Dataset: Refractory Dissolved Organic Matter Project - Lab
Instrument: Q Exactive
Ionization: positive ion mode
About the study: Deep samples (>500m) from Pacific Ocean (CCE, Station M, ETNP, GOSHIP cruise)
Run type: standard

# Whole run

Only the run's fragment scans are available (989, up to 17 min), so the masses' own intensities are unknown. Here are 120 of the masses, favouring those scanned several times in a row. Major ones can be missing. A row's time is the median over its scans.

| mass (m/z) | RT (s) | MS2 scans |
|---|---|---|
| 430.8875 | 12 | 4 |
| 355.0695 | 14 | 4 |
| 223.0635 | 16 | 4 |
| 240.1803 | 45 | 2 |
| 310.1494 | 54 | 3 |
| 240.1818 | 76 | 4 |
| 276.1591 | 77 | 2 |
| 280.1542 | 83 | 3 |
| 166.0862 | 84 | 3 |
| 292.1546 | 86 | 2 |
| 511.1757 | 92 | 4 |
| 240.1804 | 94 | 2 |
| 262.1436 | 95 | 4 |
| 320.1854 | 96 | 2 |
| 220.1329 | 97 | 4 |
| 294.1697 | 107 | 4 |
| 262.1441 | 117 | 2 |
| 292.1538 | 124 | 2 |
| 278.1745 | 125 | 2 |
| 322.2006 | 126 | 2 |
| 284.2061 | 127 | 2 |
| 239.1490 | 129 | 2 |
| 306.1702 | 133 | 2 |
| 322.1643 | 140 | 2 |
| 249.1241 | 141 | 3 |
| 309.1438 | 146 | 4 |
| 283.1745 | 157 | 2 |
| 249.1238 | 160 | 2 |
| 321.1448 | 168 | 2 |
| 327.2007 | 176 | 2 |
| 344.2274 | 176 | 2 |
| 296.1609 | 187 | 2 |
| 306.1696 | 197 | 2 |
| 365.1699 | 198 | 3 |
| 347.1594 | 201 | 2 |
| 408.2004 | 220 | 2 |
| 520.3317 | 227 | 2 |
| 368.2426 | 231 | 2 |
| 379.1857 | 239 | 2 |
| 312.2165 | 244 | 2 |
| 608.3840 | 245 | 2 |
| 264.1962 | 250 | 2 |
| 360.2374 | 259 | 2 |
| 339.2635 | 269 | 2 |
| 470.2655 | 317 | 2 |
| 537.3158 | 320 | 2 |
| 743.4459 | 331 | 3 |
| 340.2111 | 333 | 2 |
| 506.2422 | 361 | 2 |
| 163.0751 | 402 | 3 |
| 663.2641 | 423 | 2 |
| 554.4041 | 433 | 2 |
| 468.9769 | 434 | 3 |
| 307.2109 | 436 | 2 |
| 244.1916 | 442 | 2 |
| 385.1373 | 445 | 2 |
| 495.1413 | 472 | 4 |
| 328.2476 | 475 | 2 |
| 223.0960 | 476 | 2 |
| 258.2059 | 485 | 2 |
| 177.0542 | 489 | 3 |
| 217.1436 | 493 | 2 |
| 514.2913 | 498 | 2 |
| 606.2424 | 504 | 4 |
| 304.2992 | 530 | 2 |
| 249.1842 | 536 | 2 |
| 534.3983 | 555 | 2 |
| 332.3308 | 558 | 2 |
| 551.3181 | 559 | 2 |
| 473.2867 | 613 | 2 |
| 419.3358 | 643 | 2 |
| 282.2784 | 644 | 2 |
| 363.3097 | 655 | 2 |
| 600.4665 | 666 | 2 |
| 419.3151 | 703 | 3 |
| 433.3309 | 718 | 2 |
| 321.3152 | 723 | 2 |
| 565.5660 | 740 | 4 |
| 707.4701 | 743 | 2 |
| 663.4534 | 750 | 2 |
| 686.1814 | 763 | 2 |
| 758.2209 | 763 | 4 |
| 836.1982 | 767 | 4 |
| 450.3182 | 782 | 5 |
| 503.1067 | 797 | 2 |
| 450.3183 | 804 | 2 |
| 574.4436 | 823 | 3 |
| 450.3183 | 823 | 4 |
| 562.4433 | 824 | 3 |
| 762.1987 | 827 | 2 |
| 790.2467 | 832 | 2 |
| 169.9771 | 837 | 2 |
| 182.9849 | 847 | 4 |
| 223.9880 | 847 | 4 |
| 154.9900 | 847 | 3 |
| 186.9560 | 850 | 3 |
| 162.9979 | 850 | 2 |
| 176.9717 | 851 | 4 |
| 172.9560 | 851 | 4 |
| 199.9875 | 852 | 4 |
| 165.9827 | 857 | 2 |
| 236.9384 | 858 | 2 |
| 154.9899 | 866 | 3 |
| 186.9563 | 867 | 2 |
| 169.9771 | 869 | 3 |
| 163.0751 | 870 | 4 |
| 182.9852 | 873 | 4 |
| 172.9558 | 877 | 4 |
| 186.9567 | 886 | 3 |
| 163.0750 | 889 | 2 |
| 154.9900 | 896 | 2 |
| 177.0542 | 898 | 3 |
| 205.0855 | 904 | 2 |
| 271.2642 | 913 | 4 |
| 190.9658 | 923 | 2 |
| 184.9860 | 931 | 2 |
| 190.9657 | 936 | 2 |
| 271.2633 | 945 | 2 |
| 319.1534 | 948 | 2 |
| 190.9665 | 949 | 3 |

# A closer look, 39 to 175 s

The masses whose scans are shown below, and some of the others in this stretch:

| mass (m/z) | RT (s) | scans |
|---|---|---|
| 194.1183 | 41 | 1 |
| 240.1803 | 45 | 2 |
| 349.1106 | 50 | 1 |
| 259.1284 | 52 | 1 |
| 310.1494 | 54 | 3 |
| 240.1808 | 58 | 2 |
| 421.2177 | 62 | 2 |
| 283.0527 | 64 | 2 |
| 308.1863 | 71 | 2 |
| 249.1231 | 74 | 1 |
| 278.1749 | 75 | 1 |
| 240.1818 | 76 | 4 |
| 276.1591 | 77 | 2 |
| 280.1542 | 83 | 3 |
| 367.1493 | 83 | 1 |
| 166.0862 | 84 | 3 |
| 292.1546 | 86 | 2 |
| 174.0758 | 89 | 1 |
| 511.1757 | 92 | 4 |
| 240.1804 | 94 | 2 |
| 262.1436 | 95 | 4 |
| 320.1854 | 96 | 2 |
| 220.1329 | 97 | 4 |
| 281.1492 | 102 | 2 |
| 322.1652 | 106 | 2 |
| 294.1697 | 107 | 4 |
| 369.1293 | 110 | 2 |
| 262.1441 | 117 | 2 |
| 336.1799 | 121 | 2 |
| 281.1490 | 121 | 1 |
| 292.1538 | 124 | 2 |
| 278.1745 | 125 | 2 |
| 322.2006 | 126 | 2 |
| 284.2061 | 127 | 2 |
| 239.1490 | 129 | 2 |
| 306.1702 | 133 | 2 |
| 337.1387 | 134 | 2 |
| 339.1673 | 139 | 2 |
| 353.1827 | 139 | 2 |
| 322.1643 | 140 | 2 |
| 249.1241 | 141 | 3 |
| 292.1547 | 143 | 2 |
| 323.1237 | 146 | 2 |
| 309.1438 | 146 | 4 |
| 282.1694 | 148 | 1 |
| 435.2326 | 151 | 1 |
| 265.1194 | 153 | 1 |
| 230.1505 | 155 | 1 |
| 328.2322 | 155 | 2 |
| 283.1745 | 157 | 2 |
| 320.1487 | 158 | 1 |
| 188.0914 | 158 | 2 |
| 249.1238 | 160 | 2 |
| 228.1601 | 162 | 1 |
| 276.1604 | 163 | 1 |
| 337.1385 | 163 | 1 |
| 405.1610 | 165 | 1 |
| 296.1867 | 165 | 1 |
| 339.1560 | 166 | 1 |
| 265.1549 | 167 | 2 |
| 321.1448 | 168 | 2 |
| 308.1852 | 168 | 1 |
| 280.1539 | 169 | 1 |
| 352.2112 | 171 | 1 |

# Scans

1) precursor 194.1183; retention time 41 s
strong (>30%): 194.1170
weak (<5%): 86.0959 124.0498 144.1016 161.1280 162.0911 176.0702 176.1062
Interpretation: Precursor loses H2O to 176.1062, CH4O to 162.0911. Low-mass fragments fit 86.0959 C5H12N+. Often a marker: 86.0959 (leucine or isoleucine immonium); isomers are possible. No formula scored well. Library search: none.

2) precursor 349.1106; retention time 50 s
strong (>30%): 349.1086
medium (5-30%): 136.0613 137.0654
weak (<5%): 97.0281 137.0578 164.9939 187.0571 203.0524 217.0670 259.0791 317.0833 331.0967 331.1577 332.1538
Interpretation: Precursor loses CH4O to 317.0833, C5H8O4 to 217.0670, C6H10O5 to 187.0571. Low-mass fragments fit 136.0613 C5H6N5+, 97.0281 C5H5O2+. Often a marker: 136.0613 (protonated adenine); isomers are possible. No formula scored well. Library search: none.

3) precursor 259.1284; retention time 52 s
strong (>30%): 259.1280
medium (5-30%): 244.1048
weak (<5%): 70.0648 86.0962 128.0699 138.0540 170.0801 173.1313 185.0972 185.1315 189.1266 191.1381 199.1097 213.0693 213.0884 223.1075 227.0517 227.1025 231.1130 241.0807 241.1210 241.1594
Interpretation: Best ion formula, uncertain: C11H19N2O5+. This ion alone may not settle the call.
Peak assignments: 259.1280 = C11H19N2O5+ precursor; 244.1048 = C10H16N2O5+•; 227.1025 = C10H15N2O4+ loss of CH4O; 223.1075 = C11H15N2O3+ loss of 2 H2O; 170.0801 = C8H12NO3+ loss of C3H7NO2; 138.0540 = C7H8NO2+; 128.0699 = C6H10NO2+; 86.0962 = C5H12N+; 70.0648 = C4H8N+

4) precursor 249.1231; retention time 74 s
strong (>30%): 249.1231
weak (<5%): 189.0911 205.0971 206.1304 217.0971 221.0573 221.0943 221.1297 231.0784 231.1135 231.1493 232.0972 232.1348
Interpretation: Composition C13H17N2O3+; not identified further.

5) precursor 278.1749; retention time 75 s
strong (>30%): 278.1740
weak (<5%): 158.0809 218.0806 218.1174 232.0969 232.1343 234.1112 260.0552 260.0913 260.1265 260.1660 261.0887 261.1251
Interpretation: Best ion formula, uncertain: C16H24NO3+.

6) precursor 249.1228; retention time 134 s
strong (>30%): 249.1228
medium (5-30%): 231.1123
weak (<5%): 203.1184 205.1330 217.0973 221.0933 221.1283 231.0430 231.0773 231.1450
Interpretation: Ion C13H17N2O3+, likely [M+H]+ of C13H16N2O3; structure open.
Peak assignments: 249.1228 = C13H17N2O3+ precursor; 231.1123 = C13H15N2O2+ loss of H2O; 221.1283 = C12H17N2O2+ loss of CO; 217.0973 = C12H13N2O2+ loss of CH4O; 205.1330 = C12H17N2O+ loss of CO2

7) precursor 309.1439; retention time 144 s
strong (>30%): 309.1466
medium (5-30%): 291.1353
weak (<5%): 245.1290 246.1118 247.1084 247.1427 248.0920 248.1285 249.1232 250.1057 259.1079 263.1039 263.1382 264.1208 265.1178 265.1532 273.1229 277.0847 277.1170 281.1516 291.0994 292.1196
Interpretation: Precursor loses CH4O to 277.1170, 2 H2O to 273.1229, CH2O2 to 263.1382, C2H4O2 to 249.1232. No formula scored well. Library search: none.

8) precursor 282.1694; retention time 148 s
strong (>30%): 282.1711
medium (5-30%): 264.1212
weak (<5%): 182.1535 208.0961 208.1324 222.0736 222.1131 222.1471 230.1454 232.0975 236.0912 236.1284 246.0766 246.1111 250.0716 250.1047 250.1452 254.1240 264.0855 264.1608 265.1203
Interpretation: Precursor loses C2H6O to 236.1284, C2H4O2 to 222.1471. No formula scored well. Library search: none.

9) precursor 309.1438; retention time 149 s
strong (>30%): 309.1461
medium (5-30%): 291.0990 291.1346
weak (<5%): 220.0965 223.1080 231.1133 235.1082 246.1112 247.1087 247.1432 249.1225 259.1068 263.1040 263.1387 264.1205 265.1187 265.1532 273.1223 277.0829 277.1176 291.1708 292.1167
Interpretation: Precursor loses NH3 to 292.1167, CH4O to 277.1176, 2 H2O to 273.1223, CH2O2 to 263.1387. No formula scored well. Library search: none.

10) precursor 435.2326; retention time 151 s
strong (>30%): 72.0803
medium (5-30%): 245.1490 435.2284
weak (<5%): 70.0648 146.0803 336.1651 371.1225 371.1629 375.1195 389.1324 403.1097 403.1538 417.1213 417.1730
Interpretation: Tentative formulas, best first: C19H35N2O9+ 0.57. If C19H35N2O9+: peaks explained: 245.1490 C11H21N2O4+, 72.0803 C4H10N+. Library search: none.

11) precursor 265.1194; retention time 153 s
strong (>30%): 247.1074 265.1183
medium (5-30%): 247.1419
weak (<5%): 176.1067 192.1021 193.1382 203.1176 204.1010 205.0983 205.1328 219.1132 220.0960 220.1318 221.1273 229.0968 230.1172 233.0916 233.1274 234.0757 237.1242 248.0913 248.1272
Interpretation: Precursor loses H2O to 247.1074, 2 H2O to 229.0968. No formula scored well. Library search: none.

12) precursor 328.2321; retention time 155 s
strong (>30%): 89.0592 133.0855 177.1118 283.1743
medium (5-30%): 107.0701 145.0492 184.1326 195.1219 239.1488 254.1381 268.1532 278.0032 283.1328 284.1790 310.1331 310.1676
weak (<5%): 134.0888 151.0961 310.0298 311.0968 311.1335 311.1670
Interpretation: Ion C14H34NO7+, likely [M+NH4]+ of C14H30O7; structure open.
Chance of each structure for C14H30O7 [M+NH4]+: 0.58 CCOCCOCCOCCOCCOCCOCCO; 0.42 none of these
Peak assignments: 283.1743 = C12H27O7+ loss of C2H7N; 239.1488 = C10H23O6+ loss of C4H11NO; 195.1219 = C8H19O5+; 177.1118 = C8H17O4+; 151.0961 = C6H15O4+; 145.0492 = C6H9O4+; 133.0855 = C6H13O3+; 107.0701 = C4H11O3+; 89.0592 = C4H9O2+

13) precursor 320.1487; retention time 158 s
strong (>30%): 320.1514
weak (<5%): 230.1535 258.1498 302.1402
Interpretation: Best ion formula, uncertain: C17H22NO5+.

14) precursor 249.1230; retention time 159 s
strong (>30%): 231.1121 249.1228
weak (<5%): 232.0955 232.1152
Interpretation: Ion C13H17N2O3+, likely [M+H]+ of C13H16N2O3; structure open.
Chance of each structure for C13H16N2O3 [M+H]+: 0.15 COc1ccc(C(O)c2nccn2C)cc1OC; 0.04 CC(C)CC1Nc2cccc(C(=O)O)c2NC1=O; 0.81 none of these
Peak assignments: 249.1228 = C13H17N2O3+ precursor; 231.1121 = C13H15N2O2+ loss of H2O

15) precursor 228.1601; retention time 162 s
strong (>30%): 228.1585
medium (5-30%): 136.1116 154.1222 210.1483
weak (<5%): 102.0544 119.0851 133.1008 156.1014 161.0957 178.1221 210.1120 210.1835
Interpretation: Ion C12H22NO3+, likely [M+H]+ of C12H21NO3; structure open.
Peak assignments: 228.1585 = C12H22NO3+ precursor; 210.1483 = C12H20NO2+ loss of H2O; 178.1221 = C11H16NO+; 161.0957 = C11H13O+; 156.1014 = C8H14NO2+ loss of C4H8O; 154.1222 = C9H16NO+ loss of C3H6O2; 136.1116 = C9H14N+ loss of C3H8O3; 133.1008 = C10H13+; 119.0851 = C9H11+

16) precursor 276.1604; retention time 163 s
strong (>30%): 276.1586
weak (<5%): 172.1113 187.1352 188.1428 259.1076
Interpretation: Best ion formula, uncertain: C16H22NO3+.
Peak assignments: 276.1586 = C16H22NO3+ precursor; 188.1428 = C13H18N+ loss of C3H4O3; 187.1352 = C13H17N+•; 172.1113 = C12H14N+

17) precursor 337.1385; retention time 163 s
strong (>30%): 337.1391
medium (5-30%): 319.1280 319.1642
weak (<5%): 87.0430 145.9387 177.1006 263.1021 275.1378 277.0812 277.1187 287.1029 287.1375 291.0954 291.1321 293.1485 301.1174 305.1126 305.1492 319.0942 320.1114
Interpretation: Best ion formula, uncertain: C16H21N2O6+.
Peak assignments: 337.1391 = C16H21N2O6+ precursor; 320.1114 = C16H18NO6+ loss of NH3; 319.1280 = C16H19N2O5+ loss of H2O; 305.1126 = C15H17N2O5+ loss of CH4O; 301.1174 = C16H17N2O4+ loss of 2 H2O; 293.1485 = C15H21N2O4+ loss of CO2; 291.1321 = C15H19N2O4+ loss of CH2O2; 291.0954 = C14H15N2O5+ loss of C2H6O; 277.0812 = C13H13N2O5+ loss of C3H8O; 275.1378 = C15H19N2O3+ loss of CH2O3; 263.1021 = C13H15N2O4+ loss of C3H6O2; 177.1006 = C10H13N2O+; 87.0430 = C4H7O2+

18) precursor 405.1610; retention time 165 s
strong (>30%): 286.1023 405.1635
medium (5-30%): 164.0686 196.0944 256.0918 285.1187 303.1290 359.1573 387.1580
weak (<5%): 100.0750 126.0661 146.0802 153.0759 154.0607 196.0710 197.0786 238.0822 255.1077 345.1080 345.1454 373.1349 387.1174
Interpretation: Tentative formulas, best first: C15H25N4O9+ 0.51. If right, neutral C15H24N4O9, [M+H]+. If C15H25N4O9+: fragments: 303.1290 C11H19N4O6+, 286.1023 C11H16N3O6+, 285.1187 C11H17N4O5+, 256.0918 C10H14N3O5+, 255.1077 C10H15N4O4+, 238.0822 C10H12N3O4+, 154.0607 C6H8N3O2+, 126.0661 C5H8N3O+. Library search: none.

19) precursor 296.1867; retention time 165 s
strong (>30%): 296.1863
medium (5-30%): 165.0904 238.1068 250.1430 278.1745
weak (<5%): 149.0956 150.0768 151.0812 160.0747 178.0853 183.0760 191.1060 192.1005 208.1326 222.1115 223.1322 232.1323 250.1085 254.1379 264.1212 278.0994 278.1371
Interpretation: Precursor loses H2O to 278.1745. Low-mass fragments fit 150.0768 C6H8N5+, 149.0956 C10H13O+. No formula scored well. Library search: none.

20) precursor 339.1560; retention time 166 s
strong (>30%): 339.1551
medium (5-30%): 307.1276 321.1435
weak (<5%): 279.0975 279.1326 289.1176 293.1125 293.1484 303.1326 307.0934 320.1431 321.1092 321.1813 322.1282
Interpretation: Best ion formula, uncertain: C16H23N2O6+. This ion alone may not settle the call.
Peak assignments: 339.1551 = C16H23N2O6+ precursor; 322.1282 = C16H20NO6+ loss of NH3; 321.1435 = C16H21N2O5+ loss of H2O; 307.1276 = C15H19N2O5+ loss of CH4O; 303.1326 = C16H19N2O4+ loss of 2 H2O; 293.1484 = C15H21N2O4+ loss of CH2O2; 293.1125 = C14H17N2O5+ loss of C2H6O; 289.1176 = C15H17N2O4+; 279.1326 = C14H19N2O4+ loss of C2H4O2

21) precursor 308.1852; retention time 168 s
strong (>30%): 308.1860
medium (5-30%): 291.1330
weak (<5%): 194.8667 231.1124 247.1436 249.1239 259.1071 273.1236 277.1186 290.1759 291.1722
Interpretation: Likely metal adduct ion. A better scan would help confirm this.

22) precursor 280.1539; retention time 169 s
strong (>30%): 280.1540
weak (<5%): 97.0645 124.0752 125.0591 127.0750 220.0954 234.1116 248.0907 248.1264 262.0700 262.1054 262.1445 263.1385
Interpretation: Composition C15H22NO4+; not identified further.

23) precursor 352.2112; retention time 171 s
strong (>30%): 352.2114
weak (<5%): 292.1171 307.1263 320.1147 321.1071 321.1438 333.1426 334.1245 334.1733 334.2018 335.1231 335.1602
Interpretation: Best ion formula, uncertain: C19H30NO5+.

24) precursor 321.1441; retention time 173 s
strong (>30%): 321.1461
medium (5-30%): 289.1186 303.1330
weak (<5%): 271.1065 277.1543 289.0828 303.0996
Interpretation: Precursor loses H2O to 303.1330, CO2 to 277.1543. No formula scored well. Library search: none.

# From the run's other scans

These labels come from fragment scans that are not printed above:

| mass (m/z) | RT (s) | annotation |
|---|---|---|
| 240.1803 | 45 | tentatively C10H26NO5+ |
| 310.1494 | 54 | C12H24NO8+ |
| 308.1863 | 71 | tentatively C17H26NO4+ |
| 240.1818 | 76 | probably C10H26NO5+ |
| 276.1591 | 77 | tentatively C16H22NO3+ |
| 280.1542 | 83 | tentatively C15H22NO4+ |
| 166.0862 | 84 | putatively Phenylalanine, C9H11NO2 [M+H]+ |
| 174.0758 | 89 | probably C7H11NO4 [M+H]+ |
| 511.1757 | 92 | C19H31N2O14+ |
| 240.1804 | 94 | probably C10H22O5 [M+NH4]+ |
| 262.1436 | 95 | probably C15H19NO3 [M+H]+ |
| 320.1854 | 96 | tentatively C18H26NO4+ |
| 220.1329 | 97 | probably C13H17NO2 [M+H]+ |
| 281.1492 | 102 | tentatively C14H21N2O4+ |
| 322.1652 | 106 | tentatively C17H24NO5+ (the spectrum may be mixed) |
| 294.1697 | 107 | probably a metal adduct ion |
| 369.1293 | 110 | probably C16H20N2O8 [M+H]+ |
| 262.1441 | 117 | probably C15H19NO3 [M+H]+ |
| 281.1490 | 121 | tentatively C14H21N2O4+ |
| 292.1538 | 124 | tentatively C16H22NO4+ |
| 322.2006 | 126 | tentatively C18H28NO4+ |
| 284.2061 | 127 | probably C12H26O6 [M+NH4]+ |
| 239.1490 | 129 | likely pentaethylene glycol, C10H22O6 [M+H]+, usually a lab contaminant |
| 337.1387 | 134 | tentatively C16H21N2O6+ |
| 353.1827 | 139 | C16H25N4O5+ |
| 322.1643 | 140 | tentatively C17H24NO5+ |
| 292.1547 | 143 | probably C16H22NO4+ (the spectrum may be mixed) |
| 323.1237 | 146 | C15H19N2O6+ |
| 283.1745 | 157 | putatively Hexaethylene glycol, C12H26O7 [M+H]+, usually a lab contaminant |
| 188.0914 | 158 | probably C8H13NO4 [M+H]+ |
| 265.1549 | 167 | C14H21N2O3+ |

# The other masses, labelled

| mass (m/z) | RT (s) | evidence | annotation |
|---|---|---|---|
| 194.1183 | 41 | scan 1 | unknown |
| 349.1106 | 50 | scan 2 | unknown |
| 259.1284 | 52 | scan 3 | tentatively C11H19N2O5+ |
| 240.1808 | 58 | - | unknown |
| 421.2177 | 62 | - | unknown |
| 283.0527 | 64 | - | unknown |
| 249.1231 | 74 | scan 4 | probably C13H17N2O3+ |
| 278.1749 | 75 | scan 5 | tentatively C16H24NO3+ |
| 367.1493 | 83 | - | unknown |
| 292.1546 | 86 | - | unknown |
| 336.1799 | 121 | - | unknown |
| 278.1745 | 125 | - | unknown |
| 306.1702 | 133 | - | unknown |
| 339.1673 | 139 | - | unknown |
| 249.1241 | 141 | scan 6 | probably C13H16N2O3 [M+H]+ |
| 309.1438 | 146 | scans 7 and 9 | unknown |
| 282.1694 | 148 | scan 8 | unknown |
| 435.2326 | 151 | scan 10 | unknown |
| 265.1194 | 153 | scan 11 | unknown |
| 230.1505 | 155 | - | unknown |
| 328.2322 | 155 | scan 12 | probably C14H30O7 [M+NH4]+ |
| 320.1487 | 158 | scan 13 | tentatively C17H22NO5+ |
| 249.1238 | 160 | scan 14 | probably C13H16N2O3 [M+H]+ |
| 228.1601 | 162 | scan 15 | probably C12H21NO3 [M+H]+ |
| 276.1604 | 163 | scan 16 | tentatively C16H22NO3+ |
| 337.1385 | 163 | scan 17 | tentatively C16H21N2O6+ |
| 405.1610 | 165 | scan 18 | unknown |
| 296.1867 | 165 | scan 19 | unknown |
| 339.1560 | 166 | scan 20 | tentatively C16H23N2O6+ |
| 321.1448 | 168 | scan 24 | unknown |
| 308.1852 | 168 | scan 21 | probably a metal adduct ion |
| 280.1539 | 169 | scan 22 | probably C15H22NO4+ |
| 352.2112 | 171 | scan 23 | tentatively C19H30NO5+ |